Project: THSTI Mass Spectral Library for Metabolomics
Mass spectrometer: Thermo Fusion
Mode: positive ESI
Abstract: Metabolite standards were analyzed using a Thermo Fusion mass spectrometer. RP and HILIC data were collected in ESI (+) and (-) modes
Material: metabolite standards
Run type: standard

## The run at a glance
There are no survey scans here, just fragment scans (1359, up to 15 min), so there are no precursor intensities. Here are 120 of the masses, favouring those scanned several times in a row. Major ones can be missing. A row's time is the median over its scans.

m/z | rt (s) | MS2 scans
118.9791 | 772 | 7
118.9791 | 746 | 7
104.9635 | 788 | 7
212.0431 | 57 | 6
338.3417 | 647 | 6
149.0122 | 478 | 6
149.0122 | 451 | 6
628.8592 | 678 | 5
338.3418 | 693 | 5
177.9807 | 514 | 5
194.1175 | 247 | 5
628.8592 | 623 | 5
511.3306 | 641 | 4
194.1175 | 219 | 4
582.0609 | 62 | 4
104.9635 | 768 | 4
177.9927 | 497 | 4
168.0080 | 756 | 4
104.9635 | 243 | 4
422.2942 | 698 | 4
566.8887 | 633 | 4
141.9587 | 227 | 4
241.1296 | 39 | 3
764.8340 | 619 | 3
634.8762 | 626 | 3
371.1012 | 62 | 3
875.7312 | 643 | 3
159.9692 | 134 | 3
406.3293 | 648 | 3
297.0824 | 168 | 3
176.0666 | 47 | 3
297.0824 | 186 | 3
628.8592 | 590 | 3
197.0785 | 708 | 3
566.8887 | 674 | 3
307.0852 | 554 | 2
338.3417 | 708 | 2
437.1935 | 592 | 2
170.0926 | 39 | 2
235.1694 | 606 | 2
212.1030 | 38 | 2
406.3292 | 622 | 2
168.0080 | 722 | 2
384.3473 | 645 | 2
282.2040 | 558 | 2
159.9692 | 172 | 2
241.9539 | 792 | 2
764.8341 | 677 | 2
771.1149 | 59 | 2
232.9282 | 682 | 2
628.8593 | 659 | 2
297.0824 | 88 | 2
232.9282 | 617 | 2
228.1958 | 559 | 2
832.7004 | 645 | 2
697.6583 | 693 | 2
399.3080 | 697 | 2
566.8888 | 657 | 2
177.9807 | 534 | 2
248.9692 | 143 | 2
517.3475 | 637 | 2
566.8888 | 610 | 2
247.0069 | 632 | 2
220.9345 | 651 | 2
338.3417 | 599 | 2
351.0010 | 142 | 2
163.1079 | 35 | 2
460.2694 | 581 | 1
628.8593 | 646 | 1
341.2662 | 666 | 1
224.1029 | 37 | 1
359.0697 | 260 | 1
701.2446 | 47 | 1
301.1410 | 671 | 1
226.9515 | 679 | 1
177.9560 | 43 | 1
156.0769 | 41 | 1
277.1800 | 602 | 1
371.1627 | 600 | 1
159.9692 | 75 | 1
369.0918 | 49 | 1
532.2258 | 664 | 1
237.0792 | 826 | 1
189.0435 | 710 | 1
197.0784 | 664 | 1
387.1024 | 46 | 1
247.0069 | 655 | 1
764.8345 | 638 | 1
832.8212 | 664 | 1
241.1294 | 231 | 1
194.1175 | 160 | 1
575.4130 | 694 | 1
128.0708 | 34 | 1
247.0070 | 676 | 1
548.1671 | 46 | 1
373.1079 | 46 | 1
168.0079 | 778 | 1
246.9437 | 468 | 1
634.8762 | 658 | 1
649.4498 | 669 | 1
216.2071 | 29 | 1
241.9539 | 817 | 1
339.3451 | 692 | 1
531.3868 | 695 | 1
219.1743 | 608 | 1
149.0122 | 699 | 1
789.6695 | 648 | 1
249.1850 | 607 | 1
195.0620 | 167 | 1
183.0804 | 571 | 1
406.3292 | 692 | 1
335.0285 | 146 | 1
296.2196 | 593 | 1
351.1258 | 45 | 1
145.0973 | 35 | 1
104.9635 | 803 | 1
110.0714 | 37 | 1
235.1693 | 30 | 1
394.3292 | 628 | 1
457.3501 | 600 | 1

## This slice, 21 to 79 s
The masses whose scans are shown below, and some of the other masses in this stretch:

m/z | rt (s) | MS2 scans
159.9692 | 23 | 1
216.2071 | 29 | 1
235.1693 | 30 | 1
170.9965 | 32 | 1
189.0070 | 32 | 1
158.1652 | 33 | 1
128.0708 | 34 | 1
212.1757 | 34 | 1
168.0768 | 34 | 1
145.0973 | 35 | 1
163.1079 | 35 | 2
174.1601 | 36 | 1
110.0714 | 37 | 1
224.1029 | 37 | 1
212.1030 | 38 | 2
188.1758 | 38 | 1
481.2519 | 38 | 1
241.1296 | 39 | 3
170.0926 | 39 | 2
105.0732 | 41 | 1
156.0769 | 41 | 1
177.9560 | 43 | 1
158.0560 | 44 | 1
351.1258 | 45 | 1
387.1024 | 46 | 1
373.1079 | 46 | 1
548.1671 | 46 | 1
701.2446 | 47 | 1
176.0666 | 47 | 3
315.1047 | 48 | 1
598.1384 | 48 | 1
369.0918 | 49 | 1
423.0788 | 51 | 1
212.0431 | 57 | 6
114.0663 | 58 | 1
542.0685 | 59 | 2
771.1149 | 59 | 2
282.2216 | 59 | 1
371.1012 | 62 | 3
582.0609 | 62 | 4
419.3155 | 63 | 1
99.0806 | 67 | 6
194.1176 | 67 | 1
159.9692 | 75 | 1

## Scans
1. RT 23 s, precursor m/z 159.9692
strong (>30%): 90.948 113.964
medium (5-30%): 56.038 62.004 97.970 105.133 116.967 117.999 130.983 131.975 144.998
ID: Reads as inorganic or metal-containing ion. Estimated probability 0.80.

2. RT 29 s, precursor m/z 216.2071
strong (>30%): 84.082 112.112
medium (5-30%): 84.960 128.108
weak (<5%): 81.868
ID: Tentative composition C11H26N3O+. Estimated probability 0.68.
Assigned peaks:
  84.082 C5H10N+
  112.112 C7H14N+
  128.108 C7H14NO+ (loss of C4H12N2)

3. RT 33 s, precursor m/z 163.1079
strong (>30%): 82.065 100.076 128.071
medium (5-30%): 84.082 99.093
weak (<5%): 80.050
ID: C6H14N2O3, [M+H]+: 5-hydroxylysine or an isomer (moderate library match). O=C(O)C(N)CCC(O)CN.
Assigned peaks:
  82.065 C5H8N+
  84.082 C5H10N+ (loss of CH5NO3)
  99.093 C5H11N2+ (loss of CH2O2 + H2O)
  100.076 C5H10NO+ (loss of CH5NO2)
  128.071 C6H10NO2+ (loss of H2O + NH3)

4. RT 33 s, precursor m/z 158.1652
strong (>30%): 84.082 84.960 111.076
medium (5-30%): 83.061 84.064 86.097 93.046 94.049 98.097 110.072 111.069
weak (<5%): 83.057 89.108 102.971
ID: Tentative composition C8H20N3+. Some main peaks are unassigned, so the spectrum may be mixed.

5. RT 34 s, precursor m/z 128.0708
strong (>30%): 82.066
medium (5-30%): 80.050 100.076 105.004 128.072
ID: The ion is C6H10NO2+. Estimated probability 0.90. Class: Carboxylic acids and derivatives.
Assigned peaks:
  80.050 C5H6N+ (loss of CH4O2)
  82.066 C5H8N+ (loss of CH2O2)
  100.076 C5H10NO+ (loss of CO)
  128.072 precursor
Candidates for C6H9NO2 [M+H]+, with the chance of each:
  5% 2,3,4,5-tetrahydropyridine-2-carboxylic acid, O=C(O)C1CCCC=N1
  5% 4-Methylene-proline, C=C1CNC(C(=O)O)C1
  5% [(2R)-5-methylidenepyrrolidin-2-yl] formate, C=C1CCC(OC=O)N1
  3% 1-azabicyclo[2.1.1]hexane-2-carboxylic acid, O=C(O)C1CC2CN1C2
  82% something else

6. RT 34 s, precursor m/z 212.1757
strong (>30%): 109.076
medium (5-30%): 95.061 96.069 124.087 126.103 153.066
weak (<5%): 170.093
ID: Tentative composition C11H22N3O+. This ion alone may not settle the call. Estimated probability 0.69.
Assigned peaks:
  95.061 C5H7N2+
  109.076 C6H9N2+
  124.087 C6H10N3+ (loss of C5H12O)
  126.103 C6H12N3+ (loss of C5H10O)

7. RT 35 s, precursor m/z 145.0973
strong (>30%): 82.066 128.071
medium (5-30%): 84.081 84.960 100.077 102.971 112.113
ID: Comes out with scan 3, and together they fit one molecule, C6H14N2O3, as [M+H]+ there and [M+H-H2O]+ here. So this ion is probably C6H13N2O2+.
Assigned peaks:
  82.066 C5H8N+ (loss of CH5NO2)
  84.081 C5H10N+ (loss of CH3NO2)
  100.077 C5H10NO+ (loss of CH3NO)
  128.071 C6H10NO2+ (loss of NH3)
Candidates, with the chance of each:
  36% 6-aminopiperidine-2-carboxylic acid, NC1CCCC(C(=O)O)N1 as [M+H]+
  18% 5-hydroxylysine, NCC(O)CCC(N)C(=O)O as [M+H-H2O]+
  5% 5-(aminomethyl)pyrrolidine-2-carboxylic acid, NCC1CCC(C(=O)O)N1 as [M+H]+
  41% something else

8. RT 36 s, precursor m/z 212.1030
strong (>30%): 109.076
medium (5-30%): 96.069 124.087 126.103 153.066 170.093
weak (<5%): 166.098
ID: [M+H]+ of C9H13N3O3; best candidate, uncertain: N-Acetyl-3-methylhistidine, CC(=O)NC(Cc1cncn1C)C(=O)O. Estimated probability 0.70. Class: Carboxylic acids and derivatives.
Assigned peaks:
  109.076 C6H9N2+
  124.087 C6H10N3+ (loss of C3H4O3)
  126.103 C6H12N3+ (loss of C3H2O3)
  153.066 C7H9N2O2+ (loss of C2H5NO)
  166.098 C8H12N3O+ (loss of CH2O2)
  170.093 C7H12N3O2+ (loss of C2H2O)
Candidates for C9H13N3O3 [M+H]+, with the chance of each:
  70% N-Acetyl-3-methylhistidine, CC(=O)NC(Cc1cncn1C)C(=O)O
  7% N-Acetyl-1-methyl-histidine, CC(=O)NC(Cc1cn(C)cn1)C(=O)O
  23% something else

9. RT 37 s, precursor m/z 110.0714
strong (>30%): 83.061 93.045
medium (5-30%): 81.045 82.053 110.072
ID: Likely formula C5H7N3 ([M+H]+, ion C5H8N3+). Estimated probability 0.91.
Assigned peaks:
  81.045 C4H5N2+ (loss of CH3N)
  83.061 C4H7N2+ (loss of HCN)
  93.045 C5H5N2+ (loss of NH3)
  110.072 precursor
Candidates for C5H7N3 [M+H]+, with the chance of each:
  7% 2-(1H-imidazol-5-yl)ethenamine, NC=Cc1cnc[nH]1
  4% 3,4-diaminopyridine, N=c1cc[nH]cc1N
  89% something else

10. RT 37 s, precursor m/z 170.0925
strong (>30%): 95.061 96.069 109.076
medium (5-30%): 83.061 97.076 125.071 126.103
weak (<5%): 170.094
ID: C7H11N3O2, seen as [M+H]+. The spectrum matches 3-methylhistidine, Cn1cncc1CC(N)C(=O)O (MSI level 2). Could also be 1-Methyl-L-histidine (Cn1cnc(CC(N)C(=O)O)c1). Belongs to Organic acids and derivatives / Carboxylic acids and derivatives.
Assigned peaks:
  83.061 C4H7N2+ (loss of C3H5NO2)
  95.061 C5H7N2+ (loss of C2H5NO2)
  97.076 C5H9N2+ (loss of C2H3NO2)
  109.076 C6H9N2+ (loss of CH3NO2)
  125.071 C6H9N2O+ (loss of CH3NO)
  126.103 C6H12N3+ (loss of CO2)
  170.094 precursor

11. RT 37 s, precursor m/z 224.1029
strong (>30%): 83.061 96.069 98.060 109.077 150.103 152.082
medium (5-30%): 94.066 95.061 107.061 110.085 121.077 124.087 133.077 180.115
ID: Likely formula C10H13N3O3 ([M+H]+, ion C10H14N3O3+). Estimated probability 0.81.
Assigned peaks:
  83.061 C4H7N2+
  94.066 C6H8N+
  95.061 C5H7N2+
  98.060 C5H8NO+
  107.061 C6H7N2+
  109.077 C6H9N2+
  121.077 C7H9N2+
  124.087 C6H10N3+
  133.077 C8H9N2+ (loss of C2H5NO3)
  150.103 C8H12N3+ (loss of C2H2O3)
  152.082 C7H10N3O+ (loss of C3H4O2)
  180.115 C9H14N3O+ (loss of CO2)

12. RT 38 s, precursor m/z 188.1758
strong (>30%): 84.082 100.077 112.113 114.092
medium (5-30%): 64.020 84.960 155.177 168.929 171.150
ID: Likely formula C9H21N3O ([M+H]+, ion C9H22N3O+). This scan alone may not settle the call. Estimated probability 0.89.
Assigned peaks:
  84.082 C5H10N+
  100.077 C5H10NO+ (loss of C4H12N2)
  112.113 C7H14N+ (loss of C2H8N2O)
  114.092 C6H12NO+ (loss of C3H10N2)
  171.150 C9H19N2O+ (loss of NH3)

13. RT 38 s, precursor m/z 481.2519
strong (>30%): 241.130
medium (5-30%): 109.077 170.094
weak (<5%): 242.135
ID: Likely Anserine, Cn1cncc1CC(NC(=O)CCN)C(=O)O (C10H16N4O3, [2M+H]+). Estimated probability 0.85. Class: Peptidomimetics. This ion alone may not settle the call.
Assigned peaks:
  109.077 C6H9N2+
  170.094 C7H12N3O2+ (piece *NC(Cc1cncn1C)C(=O)O)
  241.130 C10H17N4O3+

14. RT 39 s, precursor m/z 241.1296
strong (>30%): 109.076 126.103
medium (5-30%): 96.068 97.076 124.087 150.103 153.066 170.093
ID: Appears at about the same time as scan 13, and the two masses fit one molecule, C10H16N4O3, as [2M+H]+ there and [M+H]+ here. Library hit: Anserine; C10H16N4O3; [M+H]+; Cn1cncc1CC(N=C(O)CCN)C(=O)O.
Assigned peaks:
  97.076 C5H9N2+ (piece *Cc1cncn1C)
  109.076 C6H9N2+
  124.087 C6H10N3+
  126.103 C6H12N3+
  150.103 C8H12N3+ (loss of C2H5NO3)
  153.066 C7H9N2O2+ (piece *C(Cc1cncn1C)C(=O)O)
  170.093 C7H12N3O2+ (loss of C3H5NO)

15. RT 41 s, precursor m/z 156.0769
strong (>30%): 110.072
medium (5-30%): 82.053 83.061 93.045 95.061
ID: [M+H]+, C6H9N3O2, C(c1cnc[nH]1)C(N)C(=O)O, histidine [level 2].
Assigned peaks:
  83.061 C4H7N2+ (piece *Cc1cnc[nH]1)
  93.045 C5H5N2+ (loss of CH5NO2)
  95.061 C5H7N2+ (loss of CH3NO2)
  110.072 C5H8N3+ histidine immonium

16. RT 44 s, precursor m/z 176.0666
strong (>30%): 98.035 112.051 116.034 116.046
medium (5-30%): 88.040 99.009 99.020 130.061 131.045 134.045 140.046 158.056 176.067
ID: The ion is C5H10N3O4+. Estimated probability 1.00. Class: Carboxylic acids and derivatives.
Assigned peaks:
  88.040 C3H6NO2+ (loss of C2H4N2O2)
  98.035 C3H4N3O+ (loss of C2H6O3)
  99.009 C4H3O3+ (loss of CH7N3O)
  99.020 C3H3N2O2+ (loss of C2H7NO2)
  112.051 C4H6N3O+ (loss of CH2O2 + H2O)
  116.034 C4H6NO3+ (loss of CH4N2O)
  116.046 C3H6N3O2+ (loss of C2H4O2)
  130.061 C4H8N3O2+ (loss of CH2O2)
  131.045 C4H7N2O3+ (loss of CH3NO)
  134.045 C4H8NO4+ (loss of CH2N2)
  140.046 C5H6N3O2+ (loss of 2 H2O)
  158.056 C5H8N3O3+ (loss of H2O)
  176.067 precursor

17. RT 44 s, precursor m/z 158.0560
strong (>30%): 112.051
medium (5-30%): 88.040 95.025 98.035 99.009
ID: The ion is C5H8N3O3+. Estimated probability 1.00.
Assigned peaks:
  88.040 C3H6NO2+ (loss of C2H2N2O)
  95.025 C4H3N2O+ (loss of CH5NO2)
  98.035 C3H4N3O+ (loss of C2H4O2)
  99.009 C4H3O3+ (loss of CH5N3)
  112.051 C4H6N3O+ (loss of CH2O2)

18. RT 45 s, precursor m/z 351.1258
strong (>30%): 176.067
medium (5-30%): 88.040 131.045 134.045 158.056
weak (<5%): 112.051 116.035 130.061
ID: [2M+H]+, C5H9N3O4, N=C(N)NC(CC(=O)O)C(=O)O, Guanidinosuccinate [level 2]. (Organic acids and derivatives > Carboxylic acids and derivatives).
Assigned peaks:
  88.040 C3H6NO2+
  112.051 C4H6N3O+
  116.035 C4H6NO3+
  130.061 C4H8N3O2+
  131.045 C4H7N2O3+
  134.045 C4H8NO4+ (piece *NC(CC(=O)O)C(=O)O)
  158.056 C5H8N3O3+
  176.067 C5H10N3O4+

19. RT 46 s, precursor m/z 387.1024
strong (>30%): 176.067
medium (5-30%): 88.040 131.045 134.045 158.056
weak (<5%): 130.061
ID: Fragments with one fitting formula: 88.040 C3H6NO2+.

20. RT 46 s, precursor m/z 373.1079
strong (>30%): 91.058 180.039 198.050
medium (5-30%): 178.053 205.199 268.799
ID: Elutes with scan 18, and together they fit one molecule, C5H9N3O4, as [2M+H]+ there and [2M+Na]+ here. Going by this scan only: Not annotated.

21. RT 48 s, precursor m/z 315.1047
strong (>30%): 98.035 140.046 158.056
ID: The ion is C12H20NaO8+. This ion alone may not settle the call. Estimated probability 0.91.

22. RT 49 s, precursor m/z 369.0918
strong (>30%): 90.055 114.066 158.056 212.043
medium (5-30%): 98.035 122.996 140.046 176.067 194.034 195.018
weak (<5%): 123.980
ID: Fragments with one fitting formula: 114.066 C4H8N3O+, 98.035 C3H4N3O+, 90.055 C3H8NO2+.

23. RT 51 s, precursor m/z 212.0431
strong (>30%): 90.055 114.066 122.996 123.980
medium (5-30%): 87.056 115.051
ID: Phosphocreatine, C4H10N3O5P, [M+H]+, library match (level 2). SMILES CN(CC(=O)O)C(=N)NP(=O)(O)O.
Assigned peaks:
  87.056 C3H7N2O+
  90.055 C3H8NO2+
  114.066 C4H8N3O+ (loss of H3PO4)
  115.051 C4H7N2O2+ (piece *C(=N)N(C)CC(=O)O)
  123.980 CH3NO4P+ (loss of C3H8N2O)

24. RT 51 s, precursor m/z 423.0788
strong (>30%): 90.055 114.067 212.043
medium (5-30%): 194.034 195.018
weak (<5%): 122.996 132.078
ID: The ion is C8H21N6O10P2+. Estimated probability 1.00. Class: Carboxylic acids and derivatives.
Assigned peaks:
  90.055 C3H8NO2+
  114.067 C4H8N3O+
  132.078 C4H10N3O2+
  194.034 C2H14NO5P2+
  212.043 C4H11N3O5P+

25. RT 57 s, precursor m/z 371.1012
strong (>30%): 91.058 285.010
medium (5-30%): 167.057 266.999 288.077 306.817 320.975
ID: Reads as siloxane background ion. Estimated probability 0.95.

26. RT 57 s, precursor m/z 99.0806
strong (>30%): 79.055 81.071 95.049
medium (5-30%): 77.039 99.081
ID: Likely formula C6H10O ([M+H]+, ion C6H11O+).

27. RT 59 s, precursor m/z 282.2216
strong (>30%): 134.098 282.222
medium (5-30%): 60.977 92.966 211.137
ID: Likely formula C20H27N ([M+H]+, ion C20H28N+). This scan alone may not settle the call. Estimated probability 0.83.
Assigned peaks:
  134.098 C9H12N+
  282.222 precursor
Candidates for C20H27N [M+H]+, with the chance of each:
  14% N-phenyl-4-(2,4,4-trimethylpentan-2-yl)aniline, CC(C)(C)CC(C)(C)c1ccc(Nc2ccccc2)cc1
  3% DBDPA, CC(C)(C)c1ccc(Nc2ccc(C(C)(C)C)cc2)cc1
  83% something else

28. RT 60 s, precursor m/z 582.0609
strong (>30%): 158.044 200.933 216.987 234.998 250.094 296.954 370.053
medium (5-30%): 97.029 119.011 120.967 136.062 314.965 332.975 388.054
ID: Adenosine 5'-diphosphoribose, Nc1ncnc2c1ncn2C1OC(COP(=O)(O)OP(=O)(O)OCC2OC(O)C(O)C2O)C(O)C1O or a close isomer (C15H23N5O14P2, [M+Na]+). Estimated probability 0.96. Class: Purine nucleotides.
Assigned peaks:
  97.029 C5H5O2+
  119.011 C5H4NaO2+
  136.062 C5H6N5+
  158.044 C5H5N5Na+
  216.987 C5H7NaO6P+
  296.954 C5H8NaO9P2+
Candidates for C15H23N5O14P2 [M+Na]+, with the chance of each:
  42% Adenosine 5'-diphosphoribose, Nc1ncnc2c1ncn2C1OC(COP(=O)(O)OP(=O)(O)OCC2OC(O)C(O)C2O)C(O)C1O
  58% something else

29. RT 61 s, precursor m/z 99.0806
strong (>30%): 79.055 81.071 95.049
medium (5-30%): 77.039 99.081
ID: Likely formula C6H10O ([M+H]+, ion C6H11O+).

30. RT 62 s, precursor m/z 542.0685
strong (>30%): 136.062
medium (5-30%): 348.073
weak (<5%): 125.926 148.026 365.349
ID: Likely formula C15H21N5O13P2 ([M+H]+, ion C15H22N5O13P2+). Estimated probability 0.70. Class: Purine nucleotides.
Assigned peaks:
  136.062 C5H6N5+

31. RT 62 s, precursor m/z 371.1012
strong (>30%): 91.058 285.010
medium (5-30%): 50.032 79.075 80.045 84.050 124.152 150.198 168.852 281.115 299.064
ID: Reads as siloxane background ion. Estimated probability 0.95.

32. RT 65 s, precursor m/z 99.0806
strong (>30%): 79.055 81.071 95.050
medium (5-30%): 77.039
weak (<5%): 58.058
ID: Likely formula C6H10O ([M+H]+, ion C6H11O+).

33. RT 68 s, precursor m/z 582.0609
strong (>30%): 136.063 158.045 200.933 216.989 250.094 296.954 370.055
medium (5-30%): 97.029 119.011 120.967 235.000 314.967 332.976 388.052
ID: The ion is C15H23N5NaO14P2+. Estimated probability 1.00.
Assigned peaks:
  97.029 C5H5O2+

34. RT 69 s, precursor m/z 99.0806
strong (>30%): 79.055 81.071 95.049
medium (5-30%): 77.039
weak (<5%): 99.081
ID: Likely formula C6H10O ([M+H]+, ion C6H11O+).

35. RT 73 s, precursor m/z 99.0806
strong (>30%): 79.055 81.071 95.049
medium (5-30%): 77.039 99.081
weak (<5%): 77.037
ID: Likely formula C6H10O ([M+H]+, ion C6H11O+).

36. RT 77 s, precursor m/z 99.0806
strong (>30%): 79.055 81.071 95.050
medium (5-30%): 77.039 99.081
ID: Likely formula C6H10O ([M+H]+, ion C6H11O+).

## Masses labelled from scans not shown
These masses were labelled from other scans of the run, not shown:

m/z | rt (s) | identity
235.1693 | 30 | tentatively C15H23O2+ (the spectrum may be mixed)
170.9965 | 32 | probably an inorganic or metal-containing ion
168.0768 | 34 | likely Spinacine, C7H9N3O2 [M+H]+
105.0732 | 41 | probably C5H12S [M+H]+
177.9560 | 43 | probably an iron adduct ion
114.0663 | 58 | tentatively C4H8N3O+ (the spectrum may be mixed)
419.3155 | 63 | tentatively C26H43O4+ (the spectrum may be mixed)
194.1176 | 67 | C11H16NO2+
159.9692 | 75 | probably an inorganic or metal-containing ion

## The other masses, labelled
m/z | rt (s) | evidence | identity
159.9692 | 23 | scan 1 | probably an inorganic or metal-containing ion
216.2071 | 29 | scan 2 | tentatively C11H26N3O+
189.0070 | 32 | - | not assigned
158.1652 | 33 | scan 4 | tentatively C8H20N3+ (the spectrum may be mixed)
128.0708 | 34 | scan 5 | C6H10NO2+
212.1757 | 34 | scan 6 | tentatively C11H22N3O+
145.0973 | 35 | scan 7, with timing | probably [M+H-H2O]+ of the molecule that gives 163.1079 (tentatively 5-hydroxylysine or an isomer)
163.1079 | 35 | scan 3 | tentatively 5-hydroxylysine or an isomer, C6H14N2O3 [M+H]+
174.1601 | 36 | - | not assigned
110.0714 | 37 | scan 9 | probably C5H7N3 [M+H]+
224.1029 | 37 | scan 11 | probably C10H13N3O3 [M+H]+
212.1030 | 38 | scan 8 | tentatively N-Acetyl-3-methylhistidine, C9H13N3O3 [M+H]+
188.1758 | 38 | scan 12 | probably C9H21N3O [M+H]+
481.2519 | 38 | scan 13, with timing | probably [2M+H]+ of the molecule that gives 241.1296 (putatively Anserine)
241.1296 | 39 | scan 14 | putatively Anserine, C10H16N4O3 [M+H]+
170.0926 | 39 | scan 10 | putatively 3-methylhistidine or an isomer, C7H11N3O2 [M+H]+
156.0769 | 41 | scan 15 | putatively histidine, C6H9N3O2 [M+H]+
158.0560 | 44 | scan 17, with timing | probably [M+H-H2O]+ of the molecule that gives 351.1258 (putatively Guanidinosuccinate)
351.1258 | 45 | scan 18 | putatively Guanidinosuccinate, C5H9N3O4 [2M+H]+
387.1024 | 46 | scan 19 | not assigned
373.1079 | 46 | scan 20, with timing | probably [2M+Na]+ of the molecule that gives 351.1258 (putatively Guanidinosuccinate)
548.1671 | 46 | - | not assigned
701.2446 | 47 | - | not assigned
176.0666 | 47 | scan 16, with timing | probably [M+H]+ of the molecule that gives 351.1258 (putatively Guanidinosuccinate)
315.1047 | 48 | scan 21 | probably C12H20NaO8+
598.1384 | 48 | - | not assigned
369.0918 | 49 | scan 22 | not assigned
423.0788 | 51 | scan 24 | C8H21N6O10P2+
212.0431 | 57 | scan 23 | putatively Phosphocreatine, C4H10N3O5P [M+H]+
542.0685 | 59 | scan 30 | probably C15H21N5O13P2 [M+H]+
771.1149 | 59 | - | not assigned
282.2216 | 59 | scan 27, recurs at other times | probably C20H27N [M+H]+ (perhaps background, or a peak's tail)
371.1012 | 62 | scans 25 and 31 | probably a siloxane background ion
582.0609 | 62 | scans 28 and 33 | Adenosine 5'-diphosphoribose or an isomer, C15H23N5O14P2 [M+Na]+
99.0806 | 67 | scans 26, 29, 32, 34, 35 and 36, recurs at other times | probably C6H10O [M+H]+ (perhaps background, or a peak's tail)

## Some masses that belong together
- At 35 s, 2 masses probably come from one molecule, tentatively 5-hydroxylysine or an isomer (C6H14N2O3): 163.1079 [M+H]+ and 145.0973 [M+H-H2O]+.
- At 39 s, 2 masses probably come from one molecule, putatively Anserine (C10H16N4O3): 241.1296 [M+H]+ and 481.2519 [2M+H]+.
- At 45 s, 4 masses probably come from one molecule, putatively Guanidinosuccinate (C5H9N3O4): 351.1258 [2M+H]+, 176.0666 [M+H]+, 158.0560 [M+H-H2O]+ and 373.1079 [2M+Na]+.